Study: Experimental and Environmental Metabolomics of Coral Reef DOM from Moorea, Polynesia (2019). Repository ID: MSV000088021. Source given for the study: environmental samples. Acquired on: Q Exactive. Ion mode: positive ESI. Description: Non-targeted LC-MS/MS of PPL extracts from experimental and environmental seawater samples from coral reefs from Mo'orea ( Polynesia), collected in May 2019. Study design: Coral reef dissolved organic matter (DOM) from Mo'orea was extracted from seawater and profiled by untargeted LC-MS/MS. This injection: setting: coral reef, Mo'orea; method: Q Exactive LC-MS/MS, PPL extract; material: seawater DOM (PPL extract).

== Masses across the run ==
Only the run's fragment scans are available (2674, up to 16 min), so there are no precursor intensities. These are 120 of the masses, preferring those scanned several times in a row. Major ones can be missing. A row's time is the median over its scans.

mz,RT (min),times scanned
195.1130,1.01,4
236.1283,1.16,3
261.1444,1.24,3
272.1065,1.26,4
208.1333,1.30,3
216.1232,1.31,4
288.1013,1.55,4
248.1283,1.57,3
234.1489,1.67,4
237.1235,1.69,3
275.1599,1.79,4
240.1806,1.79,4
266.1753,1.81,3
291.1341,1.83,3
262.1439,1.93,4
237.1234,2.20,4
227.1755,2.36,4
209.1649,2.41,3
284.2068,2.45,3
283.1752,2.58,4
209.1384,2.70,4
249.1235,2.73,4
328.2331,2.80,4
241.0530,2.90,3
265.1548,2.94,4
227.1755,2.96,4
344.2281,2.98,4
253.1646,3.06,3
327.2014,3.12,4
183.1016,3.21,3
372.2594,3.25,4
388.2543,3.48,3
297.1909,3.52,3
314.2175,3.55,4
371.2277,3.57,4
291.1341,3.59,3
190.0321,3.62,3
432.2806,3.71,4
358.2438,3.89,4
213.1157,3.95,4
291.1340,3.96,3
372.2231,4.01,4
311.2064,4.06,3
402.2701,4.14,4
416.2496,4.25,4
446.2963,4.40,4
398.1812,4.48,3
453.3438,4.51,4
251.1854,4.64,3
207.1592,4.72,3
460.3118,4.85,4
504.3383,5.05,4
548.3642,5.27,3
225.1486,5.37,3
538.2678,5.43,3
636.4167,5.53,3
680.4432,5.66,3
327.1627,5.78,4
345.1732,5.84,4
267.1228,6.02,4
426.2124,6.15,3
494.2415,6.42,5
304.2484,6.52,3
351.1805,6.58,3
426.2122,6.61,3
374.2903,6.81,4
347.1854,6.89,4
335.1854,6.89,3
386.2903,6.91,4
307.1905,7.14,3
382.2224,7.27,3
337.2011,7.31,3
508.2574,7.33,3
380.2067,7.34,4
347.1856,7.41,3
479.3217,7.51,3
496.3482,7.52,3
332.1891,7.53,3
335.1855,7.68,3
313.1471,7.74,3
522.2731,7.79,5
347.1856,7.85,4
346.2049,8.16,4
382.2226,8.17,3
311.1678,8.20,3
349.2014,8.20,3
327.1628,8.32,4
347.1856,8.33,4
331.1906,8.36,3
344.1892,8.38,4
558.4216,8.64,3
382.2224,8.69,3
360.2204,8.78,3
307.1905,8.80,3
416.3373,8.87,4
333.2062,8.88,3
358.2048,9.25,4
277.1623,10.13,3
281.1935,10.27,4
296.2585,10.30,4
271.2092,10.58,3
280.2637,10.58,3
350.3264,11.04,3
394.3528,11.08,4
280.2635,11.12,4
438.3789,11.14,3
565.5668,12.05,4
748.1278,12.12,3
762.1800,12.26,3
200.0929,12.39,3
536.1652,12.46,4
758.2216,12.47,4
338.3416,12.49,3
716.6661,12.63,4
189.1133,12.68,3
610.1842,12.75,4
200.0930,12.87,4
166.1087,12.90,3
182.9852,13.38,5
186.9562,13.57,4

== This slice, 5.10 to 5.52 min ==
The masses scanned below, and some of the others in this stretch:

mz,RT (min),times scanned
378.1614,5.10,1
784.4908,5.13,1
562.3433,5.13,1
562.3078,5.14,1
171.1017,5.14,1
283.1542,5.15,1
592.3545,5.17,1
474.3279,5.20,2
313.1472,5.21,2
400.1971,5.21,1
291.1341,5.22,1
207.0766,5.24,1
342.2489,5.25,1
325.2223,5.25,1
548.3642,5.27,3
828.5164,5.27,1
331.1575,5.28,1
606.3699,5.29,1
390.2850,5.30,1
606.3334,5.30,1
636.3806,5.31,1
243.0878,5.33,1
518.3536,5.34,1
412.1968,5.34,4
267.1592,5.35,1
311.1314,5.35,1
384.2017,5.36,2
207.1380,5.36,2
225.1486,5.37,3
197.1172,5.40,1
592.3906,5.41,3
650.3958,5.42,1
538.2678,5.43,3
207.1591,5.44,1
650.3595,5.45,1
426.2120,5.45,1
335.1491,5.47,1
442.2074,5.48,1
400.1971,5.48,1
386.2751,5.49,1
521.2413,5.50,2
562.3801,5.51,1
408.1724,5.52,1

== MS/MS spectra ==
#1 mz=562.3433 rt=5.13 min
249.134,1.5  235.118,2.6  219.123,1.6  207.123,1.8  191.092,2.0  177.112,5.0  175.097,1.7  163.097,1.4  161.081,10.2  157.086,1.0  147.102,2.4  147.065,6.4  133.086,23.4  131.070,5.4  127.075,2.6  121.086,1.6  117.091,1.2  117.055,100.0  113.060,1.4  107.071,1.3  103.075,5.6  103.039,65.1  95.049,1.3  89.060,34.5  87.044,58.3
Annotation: C24H52NO13+; most likely C24H48O13 as [M+NH4]+. No structure assigned. (p = 0.99).
Ranked candidates for C24H48O13 [M+NH4]+: COCCOCCOCCOCCOCCOCCOCCOCCOCCOCCOCC(=O)OC: 31%; COC(=O)CCOCCOCCOCCOCCOCCOCCOCCOCCOCCOCCO: 24%; COCCOCCOCCOCCOCCOCCOCCOCCOCCOCCOCCC(=O)O: 3%; something else: 42%

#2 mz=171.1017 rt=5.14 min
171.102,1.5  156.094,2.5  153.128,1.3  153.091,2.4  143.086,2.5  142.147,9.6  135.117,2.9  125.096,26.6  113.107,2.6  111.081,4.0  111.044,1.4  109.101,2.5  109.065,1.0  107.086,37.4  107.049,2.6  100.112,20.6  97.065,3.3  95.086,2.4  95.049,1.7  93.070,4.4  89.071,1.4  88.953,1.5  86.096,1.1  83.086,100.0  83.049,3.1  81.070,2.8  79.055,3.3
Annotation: Peaks explained: 125.096 C8H13O+, 107.086 C8H11+, 93.070 C7H9+, 83.086 C6H11+. Ion formula C9H15O3+; adduct and structure open. (p = 1.00) Class: Lactones.

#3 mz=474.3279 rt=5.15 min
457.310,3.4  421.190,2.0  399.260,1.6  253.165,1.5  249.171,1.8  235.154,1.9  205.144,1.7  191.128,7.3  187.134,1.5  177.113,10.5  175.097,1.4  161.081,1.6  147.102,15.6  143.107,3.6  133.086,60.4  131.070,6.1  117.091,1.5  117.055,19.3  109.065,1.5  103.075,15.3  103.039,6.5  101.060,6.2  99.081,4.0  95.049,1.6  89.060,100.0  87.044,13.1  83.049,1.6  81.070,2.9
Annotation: C21H48NO10+; most likely C21H44O10 as [M+NH4]+. No structure assigned. (p = 0.95)

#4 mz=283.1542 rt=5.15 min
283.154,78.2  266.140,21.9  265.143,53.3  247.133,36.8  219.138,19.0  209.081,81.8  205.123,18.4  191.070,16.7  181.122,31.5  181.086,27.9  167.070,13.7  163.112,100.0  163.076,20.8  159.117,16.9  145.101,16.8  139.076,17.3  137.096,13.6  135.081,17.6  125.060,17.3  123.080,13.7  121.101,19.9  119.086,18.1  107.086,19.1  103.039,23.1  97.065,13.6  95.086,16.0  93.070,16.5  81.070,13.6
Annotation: Ion formula C15H23O5+; adduct and structure open. (p = 1.00)

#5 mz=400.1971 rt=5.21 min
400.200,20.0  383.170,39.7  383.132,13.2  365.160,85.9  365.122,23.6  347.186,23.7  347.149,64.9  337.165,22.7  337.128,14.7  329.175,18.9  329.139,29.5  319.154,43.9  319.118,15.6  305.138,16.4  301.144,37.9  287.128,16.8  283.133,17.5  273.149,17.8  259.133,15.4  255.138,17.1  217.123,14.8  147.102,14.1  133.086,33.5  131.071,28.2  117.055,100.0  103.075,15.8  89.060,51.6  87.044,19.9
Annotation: C19H30NO8+; most likely C19H26O8 as [M+NH4]+. No structure assigned. (p = 0.96)

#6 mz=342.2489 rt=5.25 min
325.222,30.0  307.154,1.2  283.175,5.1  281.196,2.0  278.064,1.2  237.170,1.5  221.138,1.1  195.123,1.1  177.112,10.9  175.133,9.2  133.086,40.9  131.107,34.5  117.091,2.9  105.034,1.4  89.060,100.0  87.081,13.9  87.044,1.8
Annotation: Losses from the precursor: NH3 to 325.222. Assigned product ions: 325.222 C15H33O7+, 133.086 C6H13O3+, 131.107 C7H15O2+, 89.060 C4H9O2+. [M+NH4]+ of C15H32O7; best candidate, uncertain: CCCOCCOCCOCCOCCOCCOCCO. (p = 0.64). Class: Organooxygen compounds.
Ranked candidates for C15H32O7 [M+NH4]+: CCCOCCOCCOCCOCCOCCOCCO: 64%; something else: 36%

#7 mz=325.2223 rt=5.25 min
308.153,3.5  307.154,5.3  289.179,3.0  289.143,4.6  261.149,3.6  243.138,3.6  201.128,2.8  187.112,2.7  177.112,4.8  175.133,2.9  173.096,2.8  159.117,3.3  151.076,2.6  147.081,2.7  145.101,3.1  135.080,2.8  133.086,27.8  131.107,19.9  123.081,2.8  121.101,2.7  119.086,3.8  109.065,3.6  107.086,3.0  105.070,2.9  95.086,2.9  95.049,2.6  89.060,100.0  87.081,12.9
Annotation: Appears at about the same time as scan 6, and together they fit one molecule, C15H32O7, as [M+NH4]+ there and [M+H]+ here. The ion is then C15H33O7+.
Ranked candidates for C15H32O7 [M+H]+: CCCOCCOCCOCCOCCOCCOCCO: 15%; something else: 85%

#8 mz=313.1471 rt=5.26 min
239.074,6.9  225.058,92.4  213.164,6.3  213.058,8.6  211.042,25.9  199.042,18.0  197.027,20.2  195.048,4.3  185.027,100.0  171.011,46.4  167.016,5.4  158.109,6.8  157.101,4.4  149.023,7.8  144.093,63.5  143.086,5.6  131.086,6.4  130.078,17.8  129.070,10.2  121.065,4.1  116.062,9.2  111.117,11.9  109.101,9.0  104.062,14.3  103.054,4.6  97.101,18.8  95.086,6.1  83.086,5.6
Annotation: Ion formula probably C16H25O4S+. (p = 0.77)

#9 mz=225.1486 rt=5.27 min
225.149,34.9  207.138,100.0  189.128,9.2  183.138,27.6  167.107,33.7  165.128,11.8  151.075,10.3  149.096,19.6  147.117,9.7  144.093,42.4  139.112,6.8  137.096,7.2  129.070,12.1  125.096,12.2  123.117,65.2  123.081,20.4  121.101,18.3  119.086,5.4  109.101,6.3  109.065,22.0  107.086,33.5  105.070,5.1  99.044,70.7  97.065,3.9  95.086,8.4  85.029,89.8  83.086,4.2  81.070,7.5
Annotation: Peaks explained: 207.138 C13H19O2+, 167.107 C10H15O2+, 123.117 C9H15+, 107.086 C8H11+, 99.044 C5H7O2+, 85.029 C4H5O2+. Ion formula C13H21O3+; adduct and structure open. (p = 1.00)

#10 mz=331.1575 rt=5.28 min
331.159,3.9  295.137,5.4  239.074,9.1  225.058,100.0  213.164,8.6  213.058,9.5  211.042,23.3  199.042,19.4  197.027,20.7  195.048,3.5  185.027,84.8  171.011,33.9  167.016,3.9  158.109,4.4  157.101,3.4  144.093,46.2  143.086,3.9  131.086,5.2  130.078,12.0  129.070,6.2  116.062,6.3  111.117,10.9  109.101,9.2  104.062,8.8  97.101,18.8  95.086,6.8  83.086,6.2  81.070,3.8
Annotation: C16H27O5S+; most likely C16H26O5S as [M+H]+. No structure assigned. (p = 0.99)

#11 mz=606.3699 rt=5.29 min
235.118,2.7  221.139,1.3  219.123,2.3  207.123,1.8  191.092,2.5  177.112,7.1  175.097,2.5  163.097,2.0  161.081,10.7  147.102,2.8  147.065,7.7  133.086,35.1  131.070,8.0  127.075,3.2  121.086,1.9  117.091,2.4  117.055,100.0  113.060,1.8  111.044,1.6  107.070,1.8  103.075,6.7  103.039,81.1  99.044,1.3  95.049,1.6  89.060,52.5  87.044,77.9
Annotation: C26H56NO14+; most likely C26H52O14 as [M+NH4]+. No structure assigned. (p = 0.95).
Ranked candidates for C26H52O14 [M+NH4]+: CCOC(=O)COCCOCCOCCOCCOCCOCCOCCOCCOCCOCCOCCO (in silico): 11%; COC(=O)CCOCCOCCOCCOCCOCCOCCOCCOCCOCCOCCOCCO: 6%; something else: 83%

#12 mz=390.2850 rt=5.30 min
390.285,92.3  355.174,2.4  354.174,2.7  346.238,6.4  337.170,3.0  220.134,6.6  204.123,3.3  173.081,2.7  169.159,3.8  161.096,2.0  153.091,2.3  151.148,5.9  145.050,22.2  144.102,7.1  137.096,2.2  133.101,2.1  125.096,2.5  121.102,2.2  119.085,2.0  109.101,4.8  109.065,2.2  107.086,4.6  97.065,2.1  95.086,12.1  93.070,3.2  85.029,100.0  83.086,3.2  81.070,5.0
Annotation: Fragments: 145.050 C6H9O4+, 85.029 C4H5O2+. Fragments are those of a acylcarnitine. Mass fits CAR 13:0;O2, C20H39NO6, as [M+H]+. The places of the oxygens and of any double bond are not determined.

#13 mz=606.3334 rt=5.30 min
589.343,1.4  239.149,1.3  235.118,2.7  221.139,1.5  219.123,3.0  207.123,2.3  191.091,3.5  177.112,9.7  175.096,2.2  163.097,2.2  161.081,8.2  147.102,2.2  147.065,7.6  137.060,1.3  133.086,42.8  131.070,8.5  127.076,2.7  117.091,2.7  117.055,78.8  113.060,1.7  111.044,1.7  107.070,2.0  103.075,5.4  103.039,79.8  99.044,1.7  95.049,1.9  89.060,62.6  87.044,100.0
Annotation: Fragment formulas: 117.055 C5H9O3+, 103.039 C4H7O3+, 87.044 C4H7O2+. C25H52NO15+; most likely C25H48O15 as [M+NH4]+. No structure assigned. (p = 0.95)

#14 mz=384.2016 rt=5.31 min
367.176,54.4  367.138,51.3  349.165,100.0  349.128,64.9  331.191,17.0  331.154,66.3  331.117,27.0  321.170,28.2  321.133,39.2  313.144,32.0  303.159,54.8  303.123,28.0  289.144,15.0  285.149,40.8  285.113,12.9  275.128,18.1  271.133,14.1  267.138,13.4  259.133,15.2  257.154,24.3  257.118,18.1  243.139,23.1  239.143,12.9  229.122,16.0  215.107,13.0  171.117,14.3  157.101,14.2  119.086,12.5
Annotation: C19H30NO7+; most likely C19H26O7 as [M+NH4]+. No structure assigned. (p = 0.96)

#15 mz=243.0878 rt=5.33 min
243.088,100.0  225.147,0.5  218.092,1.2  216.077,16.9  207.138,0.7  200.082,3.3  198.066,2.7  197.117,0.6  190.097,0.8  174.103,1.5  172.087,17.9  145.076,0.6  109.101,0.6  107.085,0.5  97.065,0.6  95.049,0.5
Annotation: [M+H]+ of lumichrome (C12H10N4O2); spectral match. Cc1cc2nc3nc(O)nc(O)c3nc2cc1C

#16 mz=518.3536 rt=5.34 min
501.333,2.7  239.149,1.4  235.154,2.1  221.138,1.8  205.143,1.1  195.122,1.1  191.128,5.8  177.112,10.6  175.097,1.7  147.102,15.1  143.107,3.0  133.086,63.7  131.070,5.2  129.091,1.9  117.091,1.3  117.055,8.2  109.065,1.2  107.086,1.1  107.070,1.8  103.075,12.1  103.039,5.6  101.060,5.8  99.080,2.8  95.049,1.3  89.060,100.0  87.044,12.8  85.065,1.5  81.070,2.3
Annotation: Fragments: 133.086 C6H13O3+, 89.060 C4H9O2+. C23H52NO11+; most likely C23H48O11 as [M+NH4]+. No structure assigned. (p = 0.95) Class: Organooxygen compounds.

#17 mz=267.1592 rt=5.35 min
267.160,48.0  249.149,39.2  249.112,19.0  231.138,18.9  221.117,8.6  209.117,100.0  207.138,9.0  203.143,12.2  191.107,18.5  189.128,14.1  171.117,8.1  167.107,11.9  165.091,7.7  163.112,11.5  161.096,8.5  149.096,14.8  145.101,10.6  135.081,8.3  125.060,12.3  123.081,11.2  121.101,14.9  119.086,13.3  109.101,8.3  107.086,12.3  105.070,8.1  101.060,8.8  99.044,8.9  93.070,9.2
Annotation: Ion formula C15H23O4+; adduct and structure open. (p = 1.00)

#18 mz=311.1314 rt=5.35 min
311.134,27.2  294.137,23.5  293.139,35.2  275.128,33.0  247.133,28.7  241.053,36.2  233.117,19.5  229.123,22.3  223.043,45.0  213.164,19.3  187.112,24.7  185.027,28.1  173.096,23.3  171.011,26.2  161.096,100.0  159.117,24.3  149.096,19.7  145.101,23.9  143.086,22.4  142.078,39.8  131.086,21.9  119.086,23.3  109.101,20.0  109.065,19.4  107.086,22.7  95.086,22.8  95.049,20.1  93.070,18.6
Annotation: Assigned product ions: 275.128 C16H19O4+, 241.053 C11H13O4S+, 223.043 C11H11O3S+, 161.096 C11H13O+. Ion formula probably C16H23O4S+. (p = 0.65)

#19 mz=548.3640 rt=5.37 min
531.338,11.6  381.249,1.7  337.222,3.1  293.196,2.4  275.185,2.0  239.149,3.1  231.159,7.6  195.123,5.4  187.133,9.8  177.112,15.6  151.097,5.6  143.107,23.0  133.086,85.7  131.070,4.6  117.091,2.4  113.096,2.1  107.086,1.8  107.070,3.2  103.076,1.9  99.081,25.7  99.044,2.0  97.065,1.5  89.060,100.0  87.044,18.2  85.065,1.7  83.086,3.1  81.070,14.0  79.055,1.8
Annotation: C24H54NO12+; most likely C24H50O12 as [M+NH4]+. No structure assigned. (p = 0.99) Class: Organooxygen compounds.

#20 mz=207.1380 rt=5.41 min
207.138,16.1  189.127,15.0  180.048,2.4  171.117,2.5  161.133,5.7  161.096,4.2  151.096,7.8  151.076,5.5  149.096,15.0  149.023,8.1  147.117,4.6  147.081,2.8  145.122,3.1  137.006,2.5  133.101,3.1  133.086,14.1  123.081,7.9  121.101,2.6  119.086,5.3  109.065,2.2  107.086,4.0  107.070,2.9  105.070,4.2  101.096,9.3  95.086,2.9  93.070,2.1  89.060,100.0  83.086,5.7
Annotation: Assigned ions: 189.127 C13H17O+, 149.096 C10H13O+, 123.081 C8H11O+, 101.096 C6H13O+. Ion formula C13H19O2+; adduct and structure open. (p = 1.00)

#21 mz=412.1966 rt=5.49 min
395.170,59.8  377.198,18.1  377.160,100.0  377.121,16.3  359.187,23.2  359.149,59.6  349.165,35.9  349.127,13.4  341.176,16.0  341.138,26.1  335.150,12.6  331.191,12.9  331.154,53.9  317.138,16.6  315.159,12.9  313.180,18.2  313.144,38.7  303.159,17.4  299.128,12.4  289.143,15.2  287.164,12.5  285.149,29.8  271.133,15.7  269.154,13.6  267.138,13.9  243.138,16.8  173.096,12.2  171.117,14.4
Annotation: C20H30NO8+; most likely C20H26O8 as [M+NH4]+. No structure assigned. (p = 0.98)

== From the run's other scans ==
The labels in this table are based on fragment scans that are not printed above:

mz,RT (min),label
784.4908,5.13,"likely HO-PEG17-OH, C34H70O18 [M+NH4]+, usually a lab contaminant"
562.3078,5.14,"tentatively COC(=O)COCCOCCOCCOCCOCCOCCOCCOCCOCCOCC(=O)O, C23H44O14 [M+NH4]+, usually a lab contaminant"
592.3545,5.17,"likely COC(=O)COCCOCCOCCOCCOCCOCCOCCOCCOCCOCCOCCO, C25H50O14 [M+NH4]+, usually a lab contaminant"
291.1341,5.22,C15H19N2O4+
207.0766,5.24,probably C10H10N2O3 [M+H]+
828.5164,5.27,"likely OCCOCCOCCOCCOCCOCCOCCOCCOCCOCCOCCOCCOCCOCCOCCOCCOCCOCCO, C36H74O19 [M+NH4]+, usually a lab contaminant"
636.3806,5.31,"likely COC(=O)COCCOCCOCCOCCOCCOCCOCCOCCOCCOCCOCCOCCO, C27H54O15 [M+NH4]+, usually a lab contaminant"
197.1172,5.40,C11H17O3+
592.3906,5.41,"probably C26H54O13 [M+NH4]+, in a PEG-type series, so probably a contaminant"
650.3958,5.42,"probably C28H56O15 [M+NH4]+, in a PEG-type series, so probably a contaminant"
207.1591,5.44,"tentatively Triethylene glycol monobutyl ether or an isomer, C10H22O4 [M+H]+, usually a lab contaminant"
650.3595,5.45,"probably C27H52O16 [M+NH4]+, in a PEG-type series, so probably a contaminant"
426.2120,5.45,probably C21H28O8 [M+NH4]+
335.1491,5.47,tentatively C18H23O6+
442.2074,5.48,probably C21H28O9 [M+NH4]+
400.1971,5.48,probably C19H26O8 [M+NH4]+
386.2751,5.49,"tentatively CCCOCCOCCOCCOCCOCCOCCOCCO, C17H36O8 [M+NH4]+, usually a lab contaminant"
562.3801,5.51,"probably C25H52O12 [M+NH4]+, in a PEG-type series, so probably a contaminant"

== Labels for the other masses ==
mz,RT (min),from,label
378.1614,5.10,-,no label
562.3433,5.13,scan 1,"probably C24H48O13 [M+NH4]+, in a PEG-type series, so probably a contaminant"
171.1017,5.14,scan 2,C9H15O3+
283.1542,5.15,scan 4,C15H23O5+
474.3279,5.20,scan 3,"probably C21H44O10 [M+NH4]+, in a PEG-type series, so probably a contaminant"
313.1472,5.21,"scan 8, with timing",probably [M+H-H2O]+ of the molecule that gives 331.1575 (C16H26O5S)
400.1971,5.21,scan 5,probably C19H26O8 [M+NH4]+
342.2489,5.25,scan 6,"tentatively CCCOCCOCCOCCOCCOCCOCCO, C15H32O7 [M+NH4]+, usually a lab contaminant"
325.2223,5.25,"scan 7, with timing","probably [M+H]+ of the molecule that gives 342.2489 (tentatively CCCOCCOCCOCCOCCOCCOCCO), usually a lab contaminant"
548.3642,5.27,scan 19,"probably C24H50O12 [M+NH4]+, in a PEG-type series, so probably a contaminant"
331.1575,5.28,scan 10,probably C16H26O5S [M+H]+
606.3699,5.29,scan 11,"probably C26H52O14 [M+NH4]+, in a PEG-type series, so probably a contaminant"
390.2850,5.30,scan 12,"CAR 13:0;O2, C20H39NO6 [M+H]+"
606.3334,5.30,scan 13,"probably C25H48O15 [M+NH4]+, in a PEG-type series, so probably a contaminant"
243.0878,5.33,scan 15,"putatively lumichrome, C12H10N4O2 [M+H]+"
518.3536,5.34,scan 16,"probably C23H48O11 [M+NH4]+, in a PEG-type series, so probably a contaminant"
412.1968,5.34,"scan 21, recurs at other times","probably C20H26O8 [M+NH4]+ (perhaps background, or a peak's tail)"
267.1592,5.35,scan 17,C15H23O4+
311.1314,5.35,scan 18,tentatively C16H23O4S+
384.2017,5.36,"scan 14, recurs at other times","probably C19H26O7 [M+NH4]+ (perhaps background, or a peak's tail)"
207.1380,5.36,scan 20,C13H19O2+
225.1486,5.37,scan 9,C13H21O3+
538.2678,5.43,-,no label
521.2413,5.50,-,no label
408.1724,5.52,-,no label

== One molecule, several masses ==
- At 5.25 min, 2 masses probably come from one molecule, tentatively CCCOCCOCCOCCOCCOCCOCCO (C15H32O7), usually a lab contaminant: 342.2489 [M+NH4]+ and 325.2223 [M+H]+.
- At 5.28 min, 2 masses probably come from one molecule, C16H26O5S: 331.1575 [M+H]+ and 313.1472 [M+H-H2O]+.